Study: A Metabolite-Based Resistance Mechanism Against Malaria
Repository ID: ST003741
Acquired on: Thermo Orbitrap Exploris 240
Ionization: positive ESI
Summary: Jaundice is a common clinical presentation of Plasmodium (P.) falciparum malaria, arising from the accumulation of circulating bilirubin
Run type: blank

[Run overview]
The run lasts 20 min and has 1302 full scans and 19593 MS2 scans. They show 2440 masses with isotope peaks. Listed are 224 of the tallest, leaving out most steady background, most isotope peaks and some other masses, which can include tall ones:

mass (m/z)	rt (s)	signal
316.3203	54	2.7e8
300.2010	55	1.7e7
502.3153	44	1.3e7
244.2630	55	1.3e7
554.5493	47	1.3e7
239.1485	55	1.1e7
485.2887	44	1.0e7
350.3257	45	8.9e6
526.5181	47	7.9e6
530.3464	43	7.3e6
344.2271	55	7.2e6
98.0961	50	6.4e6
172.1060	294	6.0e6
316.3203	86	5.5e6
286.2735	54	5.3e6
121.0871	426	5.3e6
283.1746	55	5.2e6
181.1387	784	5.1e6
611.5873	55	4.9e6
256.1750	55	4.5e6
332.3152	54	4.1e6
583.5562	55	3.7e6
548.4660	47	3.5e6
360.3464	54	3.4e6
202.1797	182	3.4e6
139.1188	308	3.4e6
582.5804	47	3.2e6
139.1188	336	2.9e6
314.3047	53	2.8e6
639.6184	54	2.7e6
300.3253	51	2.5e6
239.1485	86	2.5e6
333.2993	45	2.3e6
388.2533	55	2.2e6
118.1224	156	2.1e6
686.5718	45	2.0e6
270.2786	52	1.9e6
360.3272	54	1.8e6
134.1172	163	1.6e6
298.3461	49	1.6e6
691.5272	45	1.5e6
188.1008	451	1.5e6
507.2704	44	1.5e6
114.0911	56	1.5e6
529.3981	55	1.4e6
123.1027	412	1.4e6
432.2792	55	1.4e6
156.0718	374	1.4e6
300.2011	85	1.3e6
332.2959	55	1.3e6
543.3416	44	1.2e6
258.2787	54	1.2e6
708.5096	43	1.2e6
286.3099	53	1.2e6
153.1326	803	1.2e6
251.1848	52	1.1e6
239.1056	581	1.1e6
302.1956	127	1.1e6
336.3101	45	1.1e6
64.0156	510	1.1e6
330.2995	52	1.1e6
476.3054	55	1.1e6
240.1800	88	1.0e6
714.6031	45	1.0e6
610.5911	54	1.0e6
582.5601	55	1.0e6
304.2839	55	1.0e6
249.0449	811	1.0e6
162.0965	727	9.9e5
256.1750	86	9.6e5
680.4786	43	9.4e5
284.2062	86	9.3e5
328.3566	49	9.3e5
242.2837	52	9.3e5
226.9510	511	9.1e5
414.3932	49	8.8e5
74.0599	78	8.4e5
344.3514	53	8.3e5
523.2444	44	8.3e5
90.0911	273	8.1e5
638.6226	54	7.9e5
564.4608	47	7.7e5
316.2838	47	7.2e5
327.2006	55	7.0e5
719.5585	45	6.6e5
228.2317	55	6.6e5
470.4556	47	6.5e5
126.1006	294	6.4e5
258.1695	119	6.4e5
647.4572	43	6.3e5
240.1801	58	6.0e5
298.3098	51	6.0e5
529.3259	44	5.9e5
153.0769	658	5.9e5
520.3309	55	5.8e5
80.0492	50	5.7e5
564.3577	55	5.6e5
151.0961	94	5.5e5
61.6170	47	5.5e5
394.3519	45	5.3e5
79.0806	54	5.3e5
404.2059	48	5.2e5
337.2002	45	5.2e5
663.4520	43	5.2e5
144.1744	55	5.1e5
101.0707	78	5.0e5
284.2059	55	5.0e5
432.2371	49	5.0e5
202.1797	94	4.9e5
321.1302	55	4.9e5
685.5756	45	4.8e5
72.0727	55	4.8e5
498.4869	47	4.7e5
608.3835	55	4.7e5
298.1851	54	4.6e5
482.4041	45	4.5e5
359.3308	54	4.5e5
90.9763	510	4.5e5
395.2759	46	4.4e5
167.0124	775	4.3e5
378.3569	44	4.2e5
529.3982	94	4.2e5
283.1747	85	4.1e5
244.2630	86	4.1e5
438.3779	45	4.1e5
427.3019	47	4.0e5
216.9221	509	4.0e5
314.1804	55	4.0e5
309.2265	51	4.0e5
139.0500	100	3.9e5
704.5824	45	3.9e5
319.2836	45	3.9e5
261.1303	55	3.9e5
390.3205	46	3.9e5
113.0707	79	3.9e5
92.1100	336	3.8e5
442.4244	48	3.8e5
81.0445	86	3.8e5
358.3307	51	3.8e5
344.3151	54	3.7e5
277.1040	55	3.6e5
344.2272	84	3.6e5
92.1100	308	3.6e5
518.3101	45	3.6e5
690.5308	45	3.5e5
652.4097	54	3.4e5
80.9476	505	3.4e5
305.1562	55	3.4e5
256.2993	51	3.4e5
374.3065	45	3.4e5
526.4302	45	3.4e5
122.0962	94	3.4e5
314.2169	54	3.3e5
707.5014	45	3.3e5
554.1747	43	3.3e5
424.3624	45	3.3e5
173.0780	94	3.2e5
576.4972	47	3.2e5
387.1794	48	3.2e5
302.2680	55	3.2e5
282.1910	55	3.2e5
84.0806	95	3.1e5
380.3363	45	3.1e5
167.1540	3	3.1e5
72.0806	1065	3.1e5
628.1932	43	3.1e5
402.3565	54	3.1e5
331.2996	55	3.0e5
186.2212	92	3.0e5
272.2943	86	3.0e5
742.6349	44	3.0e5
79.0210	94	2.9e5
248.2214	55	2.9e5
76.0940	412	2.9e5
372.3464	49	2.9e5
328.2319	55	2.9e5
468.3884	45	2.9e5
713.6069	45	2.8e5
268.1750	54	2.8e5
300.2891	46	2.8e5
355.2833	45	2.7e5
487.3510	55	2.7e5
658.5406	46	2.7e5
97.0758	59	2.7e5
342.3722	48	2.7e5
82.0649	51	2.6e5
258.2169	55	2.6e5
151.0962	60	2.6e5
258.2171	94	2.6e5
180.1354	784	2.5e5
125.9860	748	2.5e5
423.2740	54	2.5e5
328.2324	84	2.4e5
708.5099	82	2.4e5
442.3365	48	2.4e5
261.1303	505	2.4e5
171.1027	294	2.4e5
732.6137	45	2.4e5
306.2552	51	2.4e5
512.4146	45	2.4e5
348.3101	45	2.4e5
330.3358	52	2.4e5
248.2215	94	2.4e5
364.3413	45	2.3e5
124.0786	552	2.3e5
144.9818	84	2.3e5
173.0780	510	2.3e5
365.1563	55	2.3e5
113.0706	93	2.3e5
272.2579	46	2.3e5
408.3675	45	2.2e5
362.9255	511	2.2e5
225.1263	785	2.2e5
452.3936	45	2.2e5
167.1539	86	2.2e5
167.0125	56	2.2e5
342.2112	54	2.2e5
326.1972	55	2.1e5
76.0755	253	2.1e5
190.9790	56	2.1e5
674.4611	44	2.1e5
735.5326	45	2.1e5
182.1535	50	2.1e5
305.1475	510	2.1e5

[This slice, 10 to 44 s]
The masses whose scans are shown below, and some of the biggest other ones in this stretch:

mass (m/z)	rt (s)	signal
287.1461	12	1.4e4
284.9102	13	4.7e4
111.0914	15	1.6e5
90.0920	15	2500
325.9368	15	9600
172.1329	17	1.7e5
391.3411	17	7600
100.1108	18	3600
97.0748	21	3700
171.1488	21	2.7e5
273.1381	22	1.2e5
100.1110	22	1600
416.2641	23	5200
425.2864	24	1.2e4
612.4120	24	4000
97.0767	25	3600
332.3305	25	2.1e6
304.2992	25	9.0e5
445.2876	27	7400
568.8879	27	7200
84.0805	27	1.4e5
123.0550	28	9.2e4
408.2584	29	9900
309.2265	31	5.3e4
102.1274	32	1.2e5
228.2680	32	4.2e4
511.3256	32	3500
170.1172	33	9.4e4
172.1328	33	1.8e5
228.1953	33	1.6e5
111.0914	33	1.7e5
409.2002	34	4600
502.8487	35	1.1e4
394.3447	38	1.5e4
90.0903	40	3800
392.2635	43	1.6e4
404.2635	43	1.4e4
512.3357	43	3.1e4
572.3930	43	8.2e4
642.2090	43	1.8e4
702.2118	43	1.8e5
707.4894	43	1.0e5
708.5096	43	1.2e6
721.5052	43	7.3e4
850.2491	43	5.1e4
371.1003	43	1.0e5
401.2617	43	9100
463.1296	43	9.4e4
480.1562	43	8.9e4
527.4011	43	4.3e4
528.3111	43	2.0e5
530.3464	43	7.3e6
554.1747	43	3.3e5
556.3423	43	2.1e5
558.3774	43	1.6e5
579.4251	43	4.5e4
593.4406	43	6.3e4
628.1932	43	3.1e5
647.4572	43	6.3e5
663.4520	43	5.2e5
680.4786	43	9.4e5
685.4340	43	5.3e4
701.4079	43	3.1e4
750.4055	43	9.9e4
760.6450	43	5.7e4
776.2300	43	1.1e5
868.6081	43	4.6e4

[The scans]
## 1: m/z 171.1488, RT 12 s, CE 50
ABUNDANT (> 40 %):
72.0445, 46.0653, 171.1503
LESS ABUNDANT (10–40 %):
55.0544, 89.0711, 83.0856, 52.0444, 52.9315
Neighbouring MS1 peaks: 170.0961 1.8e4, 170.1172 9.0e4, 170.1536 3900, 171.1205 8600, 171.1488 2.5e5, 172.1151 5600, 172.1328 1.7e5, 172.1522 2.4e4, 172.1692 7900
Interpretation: Best structure, with high confidence: 3-Cyclohexyl-1,1-dimethylurea, CN(C)C(=O)NC1CCCCC1 (C9H18N2O, [M+H]+). Class: Organic carbonic acids and derivatives.
Peaks:
- 46.0653 C2H8N+
- 55.0544 C4H7+
- 72.0445 C3H6NO+
- 83.0856 C6H11+
- 89.0711 C3H9N2O+
- 171.1503 precursor
Chance of each structure for C9H18N2O [M+H]+:
- 3-Cyclohexyl-1,1-dimethylurea, CN(C)C(=O)NC1CCCCC1: 0.92
- none of these: 0.08

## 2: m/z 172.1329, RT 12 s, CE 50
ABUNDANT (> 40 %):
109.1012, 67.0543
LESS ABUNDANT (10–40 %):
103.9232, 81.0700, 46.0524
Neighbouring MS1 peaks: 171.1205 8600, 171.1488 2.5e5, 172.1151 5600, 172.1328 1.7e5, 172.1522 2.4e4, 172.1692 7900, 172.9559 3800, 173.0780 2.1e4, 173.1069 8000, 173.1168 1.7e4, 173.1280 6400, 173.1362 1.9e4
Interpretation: Ion formula C9H18NO2+; adduct and structure open.
Peaks:
- 67.0543 C5H7+
- 81.0700 C6H9+
- 109.1012 C8H13+

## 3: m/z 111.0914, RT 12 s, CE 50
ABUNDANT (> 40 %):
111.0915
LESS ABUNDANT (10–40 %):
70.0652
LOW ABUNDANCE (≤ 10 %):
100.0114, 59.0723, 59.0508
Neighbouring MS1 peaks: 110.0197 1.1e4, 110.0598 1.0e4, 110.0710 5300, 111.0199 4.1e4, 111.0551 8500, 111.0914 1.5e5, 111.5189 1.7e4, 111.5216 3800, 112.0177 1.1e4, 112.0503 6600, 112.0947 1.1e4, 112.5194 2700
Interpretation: Ion formula C6H11N2+; adduct and structure open.
Peaks:
- 70.0652 C4H8N+
- 111.0915 precursor

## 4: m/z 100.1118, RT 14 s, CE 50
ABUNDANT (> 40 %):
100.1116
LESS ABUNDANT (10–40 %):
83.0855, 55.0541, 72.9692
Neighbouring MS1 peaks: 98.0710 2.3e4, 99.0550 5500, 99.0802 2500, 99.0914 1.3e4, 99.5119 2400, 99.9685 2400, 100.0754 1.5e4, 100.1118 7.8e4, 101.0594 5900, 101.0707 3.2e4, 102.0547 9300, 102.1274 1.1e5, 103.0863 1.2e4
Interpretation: Ion formula C6H14N+; adduct and structure open.
Peaks:
- 55.0541 C4H7+
- 83.0855 C6H11+
- 100.1116 precursor

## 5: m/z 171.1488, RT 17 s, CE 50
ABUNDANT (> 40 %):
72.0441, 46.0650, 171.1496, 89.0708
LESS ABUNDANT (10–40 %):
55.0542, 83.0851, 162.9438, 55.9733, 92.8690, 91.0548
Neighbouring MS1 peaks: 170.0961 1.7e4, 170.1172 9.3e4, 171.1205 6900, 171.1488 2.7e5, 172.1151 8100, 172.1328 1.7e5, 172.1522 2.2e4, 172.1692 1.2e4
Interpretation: Best structure, with high confidence: 3-Cyclohexyl-1,1-dimethylurea, CN(C)C(=O)NC1CCCCC1 (C9H18N2O, [M+H]+). Class: Organic carbonic acids and derivatives.
Peaks:
- 46.0650 C2H8N+
- 55.0542 C4H7+
- 72.0441 C3H6NO+
- 83.0851 C6H11+
- 89.0708 C3H9N2O+
- 91.0548 C7H7+
- 171.1496 precursor
Chance of each structure for C9H18N2O [M+H]+:
- 3-Cyclohexyl-1,1-dimethylurea, CN(C)C(=O)NC1CCCCC1: 0.90
- none of these: 0.10

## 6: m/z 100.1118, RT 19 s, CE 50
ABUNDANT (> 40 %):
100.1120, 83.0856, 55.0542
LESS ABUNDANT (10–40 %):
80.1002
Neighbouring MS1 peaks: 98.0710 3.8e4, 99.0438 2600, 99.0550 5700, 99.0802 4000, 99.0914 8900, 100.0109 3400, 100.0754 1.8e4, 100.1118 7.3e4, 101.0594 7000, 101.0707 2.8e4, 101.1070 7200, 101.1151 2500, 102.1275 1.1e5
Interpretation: Ion formula C6H14N+; adduct and structure open.
Peaks:
- 55.0542 C4H7+
- 83.0856 C6H11+
- 100.1120 precursor

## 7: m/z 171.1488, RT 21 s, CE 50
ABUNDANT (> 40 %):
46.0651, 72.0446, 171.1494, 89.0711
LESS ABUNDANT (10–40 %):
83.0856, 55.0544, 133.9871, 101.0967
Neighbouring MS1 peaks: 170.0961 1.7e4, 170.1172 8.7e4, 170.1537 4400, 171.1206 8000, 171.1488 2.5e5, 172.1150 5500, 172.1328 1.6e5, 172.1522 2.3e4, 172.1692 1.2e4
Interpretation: Best structure, with high confidence: 3-Cyclohexyl-1,1-dimethylurea, CN(C)C(=O)NC1CCCCC1 (C9H18N2O, [M+H]+). Class: Organic carbonic acids and derivatives.
Peaks:
- 46.0651 C2H8N+
- 55.0544 C4H7+
- 72.0446 C3H6NO+
- 83.0856 C6H11+
- 89.0711 C3H9N2O+
- 101.0967 C6H13O+
- 171.1494 precursor
Chance of each structure for C9H18N2O [M+H]+:
- 3-Cyclohexyl-1,1-dimethylurea, CN(C)C(=O)NC1CCCCC1: 0.92
- none of these: 0.08

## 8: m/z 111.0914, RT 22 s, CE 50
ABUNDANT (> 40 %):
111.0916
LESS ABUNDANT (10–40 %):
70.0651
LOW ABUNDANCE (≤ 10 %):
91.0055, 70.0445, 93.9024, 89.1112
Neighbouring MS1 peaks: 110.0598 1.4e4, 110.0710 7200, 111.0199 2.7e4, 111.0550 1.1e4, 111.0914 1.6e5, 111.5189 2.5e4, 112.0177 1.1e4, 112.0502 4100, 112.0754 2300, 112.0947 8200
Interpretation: Ion formula C6H11N2+; adduct and structure open.
Peaks:
- 70.0651 C4H8N+
- 111.0916 precursor

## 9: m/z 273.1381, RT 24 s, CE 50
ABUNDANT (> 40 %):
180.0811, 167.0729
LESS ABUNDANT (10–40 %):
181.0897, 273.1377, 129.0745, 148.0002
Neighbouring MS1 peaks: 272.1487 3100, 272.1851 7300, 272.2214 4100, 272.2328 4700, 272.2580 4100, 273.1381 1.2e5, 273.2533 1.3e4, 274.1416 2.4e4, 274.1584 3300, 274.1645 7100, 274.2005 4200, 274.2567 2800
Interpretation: Ion formula C19H17N2+; adduct and structure open.
Peaks:
- 167.0729 C12H9N+•
- 180.0811 C13H10N+
- 273.1377 precursor

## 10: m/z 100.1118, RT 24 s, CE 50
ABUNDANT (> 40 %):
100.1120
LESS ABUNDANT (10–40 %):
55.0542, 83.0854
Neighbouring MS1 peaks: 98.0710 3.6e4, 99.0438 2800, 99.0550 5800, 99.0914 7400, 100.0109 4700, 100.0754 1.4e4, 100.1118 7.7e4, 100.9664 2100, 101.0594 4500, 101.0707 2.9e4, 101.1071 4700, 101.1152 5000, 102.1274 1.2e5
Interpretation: Ion formula C6H14N+; adduct and structure open.
Peaks:
- 55.0542 C4H7+
- 83.0854 C6H11+
- 100.1120 precursor

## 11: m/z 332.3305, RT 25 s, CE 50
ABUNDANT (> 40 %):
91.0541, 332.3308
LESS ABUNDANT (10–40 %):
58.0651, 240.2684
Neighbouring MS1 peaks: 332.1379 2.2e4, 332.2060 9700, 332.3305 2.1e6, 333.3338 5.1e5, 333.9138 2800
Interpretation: [M]+ of C23H42N: Benzyl-dimethyl-tetradecylammonium, CCCCCCCCCCCCCC[N+](C)(C)Cc1ccccc1, or an isomer much like it. Class: Benzene and substituted derivatives.
Peaks:
- 58.0651 C3H8N+
- 91.0541 C7H7+
- 240.2684 C16H34N+
- 332.3308 precursor

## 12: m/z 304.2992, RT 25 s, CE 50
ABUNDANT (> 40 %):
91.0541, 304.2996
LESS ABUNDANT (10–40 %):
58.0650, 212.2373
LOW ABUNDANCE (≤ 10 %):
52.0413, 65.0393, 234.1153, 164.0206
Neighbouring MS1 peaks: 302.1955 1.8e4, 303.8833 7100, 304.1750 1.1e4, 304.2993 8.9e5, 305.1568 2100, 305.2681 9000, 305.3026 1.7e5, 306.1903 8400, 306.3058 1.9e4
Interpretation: [M]+ of C21H38N: Benzododecinium, CCCCCCCCCCCC[N+](C)(C)Cc1ccccc1, or an isomer much like it. Class: Benzene and substituted derivatives.
Peaks:
- 58.0650 C3H8N+
- 91.0541 C7H7+
- 212.2373 C14H30N+
- 304.2996 precursor

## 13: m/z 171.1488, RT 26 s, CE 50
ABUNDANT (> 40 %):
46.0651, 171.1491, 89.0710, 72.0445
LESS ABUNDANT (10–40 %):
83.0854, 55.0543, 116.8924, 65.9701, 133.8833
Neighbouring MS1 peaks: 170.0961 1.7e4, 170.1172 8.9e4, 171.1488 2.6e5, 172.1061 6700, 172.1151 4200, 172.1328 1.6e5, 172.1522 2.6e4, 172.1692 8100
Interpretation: Best structure, with high confidence: 3-Cyclohexyl-1,1-dimethylurea, CN(C)C(=O)NC1CCCCC1 (C9H18N2O, [M+H]+). Class: Organic carbonic acids and derivatives.
Peaks:
- 46.0651 C2H8N+
- 55.0543 C4H7+
- 72.0445 C3H6NO+
- 83.0854 C6H11+
- 89.0710 C3H9N2O+
- 171.1491 precursor
Chance of each structure for C9H18N2O [M+H]+:
- 3-Cyclohexyl-1,1-dimethylurea, CN(C)C(=O)NC1CCCCC1: 0.91
- none of these: 0.09

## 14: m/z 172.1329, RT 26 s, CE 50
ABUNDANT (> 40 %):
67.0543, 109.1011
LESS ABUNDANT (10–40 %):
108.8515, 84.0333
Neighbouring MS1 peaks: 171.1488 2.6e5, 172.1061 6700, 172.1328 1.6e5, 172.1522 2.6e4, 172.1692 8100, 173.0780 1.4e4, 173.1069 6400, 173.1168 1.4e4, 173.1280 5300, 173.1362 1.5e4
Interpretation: Ion formula C9H18NO2+; adduct and structure open.
Peaks:
- 67.0543 C5H7+
- 109.1011 C8H13+

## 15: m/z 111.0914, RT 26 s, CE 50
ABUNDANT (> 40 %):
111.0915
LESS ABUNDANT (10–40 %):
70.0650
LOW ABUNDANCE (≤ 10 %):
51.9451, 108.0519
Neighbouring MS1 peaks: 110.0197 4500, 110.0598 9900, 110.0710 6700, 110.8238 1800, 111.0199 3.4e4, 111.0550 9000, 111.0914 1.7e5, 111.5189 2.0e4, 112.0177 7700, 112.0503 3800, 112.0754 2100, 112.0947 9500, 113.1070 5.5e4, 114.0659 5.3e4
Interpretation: Ion formula C6H11N2+; adduct and structure open.
Peaks:
- 70.0650 C4H8N+
- 111.0915 precursor

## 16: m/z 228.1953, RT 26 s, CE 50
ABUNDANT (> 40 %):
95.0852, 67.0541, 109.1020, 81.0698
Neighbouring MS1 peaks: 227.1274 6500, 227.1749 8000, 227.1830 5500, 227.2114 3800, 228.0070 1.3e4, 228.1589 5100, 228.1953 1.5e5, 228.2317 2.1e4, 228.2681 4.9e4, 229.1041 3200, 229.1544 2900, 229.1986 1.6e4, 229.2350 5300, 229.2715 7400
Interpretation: Ion formula C13H26NO2+; adduct and structure open.
Peaks:
- 67.0541 C5H7+
- 81.0698 C6H9+
- 95.0852 C7H11+
- 109.1020 C8H13+

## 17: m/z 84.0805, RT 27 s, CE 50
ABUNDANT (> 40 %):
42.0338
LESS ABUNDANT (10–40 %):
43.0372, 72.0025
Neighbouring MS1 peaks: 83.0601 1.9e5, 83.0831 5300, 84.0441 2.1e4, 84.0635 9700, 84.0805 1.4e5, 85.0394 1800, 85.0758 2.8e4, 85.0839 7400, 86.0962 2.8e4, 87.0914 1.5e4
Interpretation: Ion formula C5H10N+; adduct and structure open. May be an in-source fragment.
Peaks:
- 42.0338 C2H4N+

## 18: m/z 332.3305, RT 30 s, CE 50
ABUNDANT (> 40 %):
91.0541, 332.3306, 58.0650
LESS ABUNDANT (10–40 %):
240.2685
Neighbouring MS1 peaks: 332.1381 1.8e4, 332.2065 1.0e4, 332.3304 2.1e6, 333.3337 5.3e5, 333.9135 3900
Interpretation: [M]+ of C23H42N: Benzyl-dimethyl-tetradecylammonium, CCCCCCCCCCCCCC[N+](C)(C)Cc1ccccc1, or an isomer much like it. Class: Benzene and substituted derivatives.
Peaks:
- 58.0650 C3H8N+
- 91.0541 C7H7+
- 240.2685 C16H34N+
- 332.3306 precursor

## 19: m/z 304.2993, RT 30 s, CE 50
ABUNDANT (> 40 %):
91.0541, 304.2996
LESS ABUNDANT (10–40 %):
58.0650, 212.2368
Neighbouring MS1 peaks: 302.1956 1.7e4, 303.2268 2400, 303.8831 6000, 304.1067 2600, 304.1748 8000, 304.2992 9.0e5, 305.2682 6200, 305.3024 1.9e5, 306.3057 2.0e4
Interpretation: Ion formula C21H38N+; adduct and structure open. Class: Benzene and substituted derivatives.
Peaks:
- 58.0650 C3H8N+
- 91.0541 C7H7+
- 212.2368 C14H30N+
- 304.2996 precursor

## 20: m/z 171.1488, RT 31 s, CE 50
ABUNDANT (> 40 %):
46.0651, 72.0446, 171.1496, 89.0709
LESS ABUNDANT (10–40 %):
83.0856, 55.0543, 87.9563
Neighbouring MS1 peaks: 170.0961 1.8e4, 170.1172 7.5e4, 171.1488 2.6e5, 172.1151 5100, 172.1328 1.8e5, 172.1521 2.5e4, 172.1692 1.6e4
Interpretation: Best structure, with high confidence: 3-Cyclohexyl-1,1-dimethylurea, CN(C)C(=O)NC1CCCCC1 (C9H18N2O, [M+H]+). Class: Organic carbonic acids and derivatives.
Peaks:
- 46.0651 C2H8N+
- 55.0543 C4H7+
- 72.0446 C3H6NO+
- 83.0856 C6H11+
- 89.0709 C3H9N2O+
- 171.1496 precursor
Chance of each structure for C9H18N2O [M+H]+:
- 3-Cyclohexyl-1,1-dimethylurea, CN(C)C(=O)NC1CCCCC1: 0.92
- none of these: 0.08

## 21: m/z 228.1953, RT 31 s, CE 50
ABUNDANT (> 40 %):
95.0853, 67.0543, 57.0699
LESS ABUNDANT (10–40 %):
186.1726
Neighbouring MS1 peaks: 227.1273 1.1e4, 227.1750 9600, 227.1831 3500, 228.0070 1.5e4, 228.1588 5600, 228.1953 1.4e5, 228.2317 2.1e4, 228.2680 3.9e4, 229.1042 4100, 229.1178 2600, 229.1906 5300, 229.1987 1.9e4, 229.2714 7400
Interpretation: Ion formula C13H26NO2+; adduct and structure open.
Peaks:
- 57.0699 C4H9+
- 67.0543 C5H7+
- 95.0853 C7H11+

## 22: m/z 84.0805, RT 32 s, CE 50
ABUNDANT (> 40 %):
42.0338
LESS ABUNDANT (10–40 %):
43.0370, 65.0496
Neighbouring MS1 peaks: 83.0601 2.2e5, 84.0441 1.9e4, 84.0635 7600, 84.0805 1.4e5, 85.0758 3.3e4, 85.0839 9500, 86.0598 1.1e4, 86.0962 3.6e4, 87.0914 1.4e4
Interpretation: Ion formula C5H10N+; adduct and structure open. May be an in-source fragment.
Peaks:
- 42.0338 C2H4N+

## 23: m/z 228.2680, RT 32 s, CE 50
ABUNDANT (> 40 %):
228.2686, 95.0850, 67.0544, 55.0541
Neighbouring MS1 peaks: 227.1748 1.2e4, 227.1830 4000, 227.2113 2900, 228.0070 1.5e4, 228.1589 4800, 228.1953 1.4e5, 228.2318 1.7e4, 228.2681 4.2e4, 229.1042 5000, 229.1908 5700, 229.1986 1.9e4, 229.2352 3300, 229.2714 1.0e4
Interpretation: Tentative composition C15H34N+. The spectrum may be mixed.

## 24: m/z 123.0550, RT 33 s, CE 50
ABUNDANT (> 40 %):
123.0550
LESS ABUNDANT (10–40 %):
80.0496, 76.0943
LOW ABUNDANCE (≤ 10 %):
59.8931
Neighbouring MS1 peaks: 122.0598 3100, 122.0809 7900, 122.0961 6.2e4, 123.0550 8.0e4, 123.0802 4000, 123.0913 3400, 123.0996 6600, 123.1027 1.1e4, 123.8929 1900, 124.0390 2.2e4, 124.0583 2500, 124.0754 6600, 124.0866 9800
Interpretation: [M+H]+ of C6H6N2O; a weak lead is Nicotinamide, NC(=O)c1cccnc1 or something close to it.
Peaks:
- 80.0496 C5H6N+
- 123.0550 precursor
Chance of each structure:
- Nicotinamide, NC(=O)c1cccnc1 as [M+H]+: 0.28
- Isonicotinamide, NC(=O)c1ccncc1 as [M+H]+: 0.18
- pyridin-1-ium-1-carboxamide, NC(=O)[n+]1ccccc1 as [M]+: 0.06
- none of these: 0.48

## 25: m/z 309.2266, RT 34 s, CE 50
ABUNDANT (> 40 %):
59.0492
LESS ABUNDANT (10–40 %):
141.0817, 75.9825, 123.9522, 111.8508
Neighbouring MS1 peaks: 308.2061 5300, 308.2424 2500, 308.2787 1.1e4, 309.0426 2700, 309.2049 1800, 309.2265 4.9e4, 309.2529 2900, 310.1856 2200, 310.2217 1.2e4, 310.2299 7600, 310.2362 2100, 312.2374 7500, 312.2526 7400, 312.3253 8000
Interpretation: Tentative composition C15H33O6+. Much of the strong signal is not assigned to this ion.

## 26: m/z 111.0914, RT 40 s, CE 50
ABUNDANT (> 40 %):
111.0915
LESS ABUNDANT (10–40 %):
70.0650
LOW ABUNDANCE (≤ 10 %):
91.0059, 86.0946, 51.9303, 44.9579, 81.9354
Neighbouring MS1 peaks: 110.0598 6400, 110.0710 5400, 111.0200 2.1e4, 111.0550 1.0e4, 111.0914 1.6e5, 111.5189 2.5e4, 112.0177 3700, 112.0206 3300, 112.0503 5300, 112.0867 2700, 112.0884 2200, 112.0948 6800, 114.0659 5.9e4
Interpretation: Tentative composition C6H11N2+.

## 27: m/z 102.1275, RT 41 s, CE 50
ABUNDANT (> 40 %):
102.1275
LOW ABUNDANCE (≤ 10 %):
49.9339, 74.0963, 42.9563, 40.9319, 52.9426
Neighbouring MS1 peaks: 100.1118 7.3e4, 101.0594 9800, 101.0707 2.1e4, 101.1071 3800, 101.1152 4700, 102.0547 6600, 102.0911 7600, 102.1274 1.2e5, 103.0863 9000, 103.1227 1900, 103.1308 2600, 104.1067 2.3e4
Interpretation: Ion formula C6H16N+; adduct and structure open. A better scan would help confirm this.

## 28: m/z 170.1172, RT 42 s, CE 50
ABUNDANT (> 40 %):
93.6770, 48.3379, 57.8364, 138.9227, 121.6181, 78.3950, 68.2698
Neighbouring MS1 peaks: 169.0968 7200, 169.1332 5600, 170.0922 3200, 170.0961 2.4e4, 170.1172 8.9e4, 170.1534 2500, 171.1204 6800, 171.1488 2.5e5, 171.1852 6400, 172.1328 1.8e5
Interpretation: Ion formula C9H16NO2+; adduct and structure open. A better scan would help confirm this. Much of the strong signal is not assigned to this ion.

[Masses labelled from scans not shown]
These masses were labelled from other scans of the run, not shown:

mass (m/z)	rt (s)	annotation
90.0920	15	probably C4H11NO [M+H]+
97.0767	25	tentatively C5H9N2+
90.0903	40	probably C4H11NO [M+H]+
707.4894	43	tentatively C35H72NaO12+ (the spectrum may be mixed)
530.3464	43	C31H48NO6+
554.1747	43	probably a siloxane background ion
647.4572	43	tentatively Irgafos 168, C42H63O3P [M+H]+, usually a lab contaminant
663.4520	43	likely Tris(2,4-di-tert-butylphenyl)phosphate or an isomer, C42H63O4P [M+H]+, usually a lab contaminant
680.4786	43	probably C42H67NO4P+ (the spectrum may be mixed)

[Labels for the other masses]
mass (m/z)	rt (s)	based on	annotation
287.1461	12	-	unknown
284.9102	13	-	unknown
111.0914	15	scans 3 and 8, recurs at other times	C6H11N2+ (perhaps background, or a peak's tail)
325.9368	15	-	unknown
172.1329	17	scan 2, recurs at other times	C9H18NO2+ (perhaps background, or a peak's tail)
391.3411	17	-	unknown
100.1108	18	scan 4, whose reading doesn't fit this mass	unknown
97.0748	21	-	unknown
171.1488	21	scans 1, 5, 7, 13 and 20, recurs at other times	3-Cyclohexyl-1,1-dimethylurea, C9H18N2O [M+H]+ (perhaps background, or a peak's tail)
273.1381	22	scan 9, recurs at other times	C19H17N2+ (perhaps background, or a peak's tail)
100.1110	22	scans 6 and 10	C6H14N+
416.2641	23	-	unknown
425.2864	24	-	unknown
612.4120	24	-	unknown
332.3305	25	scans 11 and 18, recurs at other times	Benzyl-dimethyl-tetradecylammonium or an isomer, C23H42N [M]+, usually a lab contaminant (perhaps background, or a peak's tail)
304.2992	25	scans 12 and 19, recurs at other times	Benzododecinium or an isomer, C21H38N [M]+, usually a lab contaminant (perhaps background, or a peak's tail)
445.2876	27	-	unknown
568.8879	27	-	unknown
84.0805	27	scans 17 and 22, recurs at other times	C5H10N+ (perhaps background, or a peak's tail)
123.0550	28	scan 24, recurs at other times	tentatively Nicotinamide or an isomer, C6H6N2O [M+H]+ (perhaps background, or a peak's tail)
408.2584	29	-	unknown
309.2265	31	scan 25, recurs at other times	tentatively C15H33O6+ (the spectrum may be mixed) (perhaps background, or a peak's tail)
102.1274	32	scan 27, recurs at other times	probably C6H16N+ (perhaps background, or a peak's tail)
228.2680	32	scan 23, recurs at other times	tentatively C15H34N+ (the spectrum may be mixed) (perhaps background, or a peak's tail)
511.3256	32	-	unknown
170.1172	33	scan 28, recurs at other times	probably C9H16NO2+ (the spectrum may be mixed) (perhaps background, or a peak's tail)
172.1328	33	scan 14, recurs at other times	C9H18NO2+ (perhaps background, or a peak's tail)
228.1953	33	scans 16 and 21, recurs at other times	C13H26NO2+ (perhaps background, or a peak's tail)
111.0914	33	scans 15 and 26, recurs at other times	C6H11N2+ (perhaps background, or a peak's tail)
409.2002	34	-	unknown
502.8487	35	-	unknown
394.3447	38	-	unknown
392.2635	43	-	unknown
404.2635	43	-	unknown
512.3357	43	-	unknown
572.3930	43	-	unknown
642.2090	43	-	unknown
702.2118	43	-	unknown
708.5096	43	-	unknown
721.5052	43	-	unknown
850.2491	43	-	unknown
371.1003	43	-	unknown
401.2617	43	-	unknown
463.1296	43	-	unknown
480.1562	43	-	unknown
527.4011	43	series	probably an ethoxylated polymer, one of a series with steps of C2H4O
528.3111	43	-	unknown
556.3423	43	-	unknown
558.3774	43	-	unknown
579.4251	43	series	probably an ethoxylated polymer, one of a series with steps of C2H4O
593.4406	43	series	probably an ethoxylated polymer, one of a series with steps of C2H4O
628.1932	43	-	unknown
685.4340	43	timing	probably [M+Na]+ of the molecule that gives 663.4520 (likely Tris(2,4-di-tert-butylphenyl)phosphate or an isomer), usually a lab contaminant
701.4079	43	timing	probably [M+K]+ of the molecule that gives 663.4520 (likely Tris(2,4-di-tert-butylphenyl)phosphate or an isomer), usually a lab contaminant
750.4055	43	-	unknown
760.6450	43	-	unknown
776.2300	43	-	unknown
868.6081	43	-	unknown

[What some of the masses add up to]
- At 43 s, 3 masses probably come from one molecule, likely Tris(2,4-di-tert-butylphenyl)phosphate or an isomer (C42H63O4P), usually a lab contaminant: 663.4520 [M+H]+, 685.4340 [M+Na]+ and 701.4079 [M+K]+.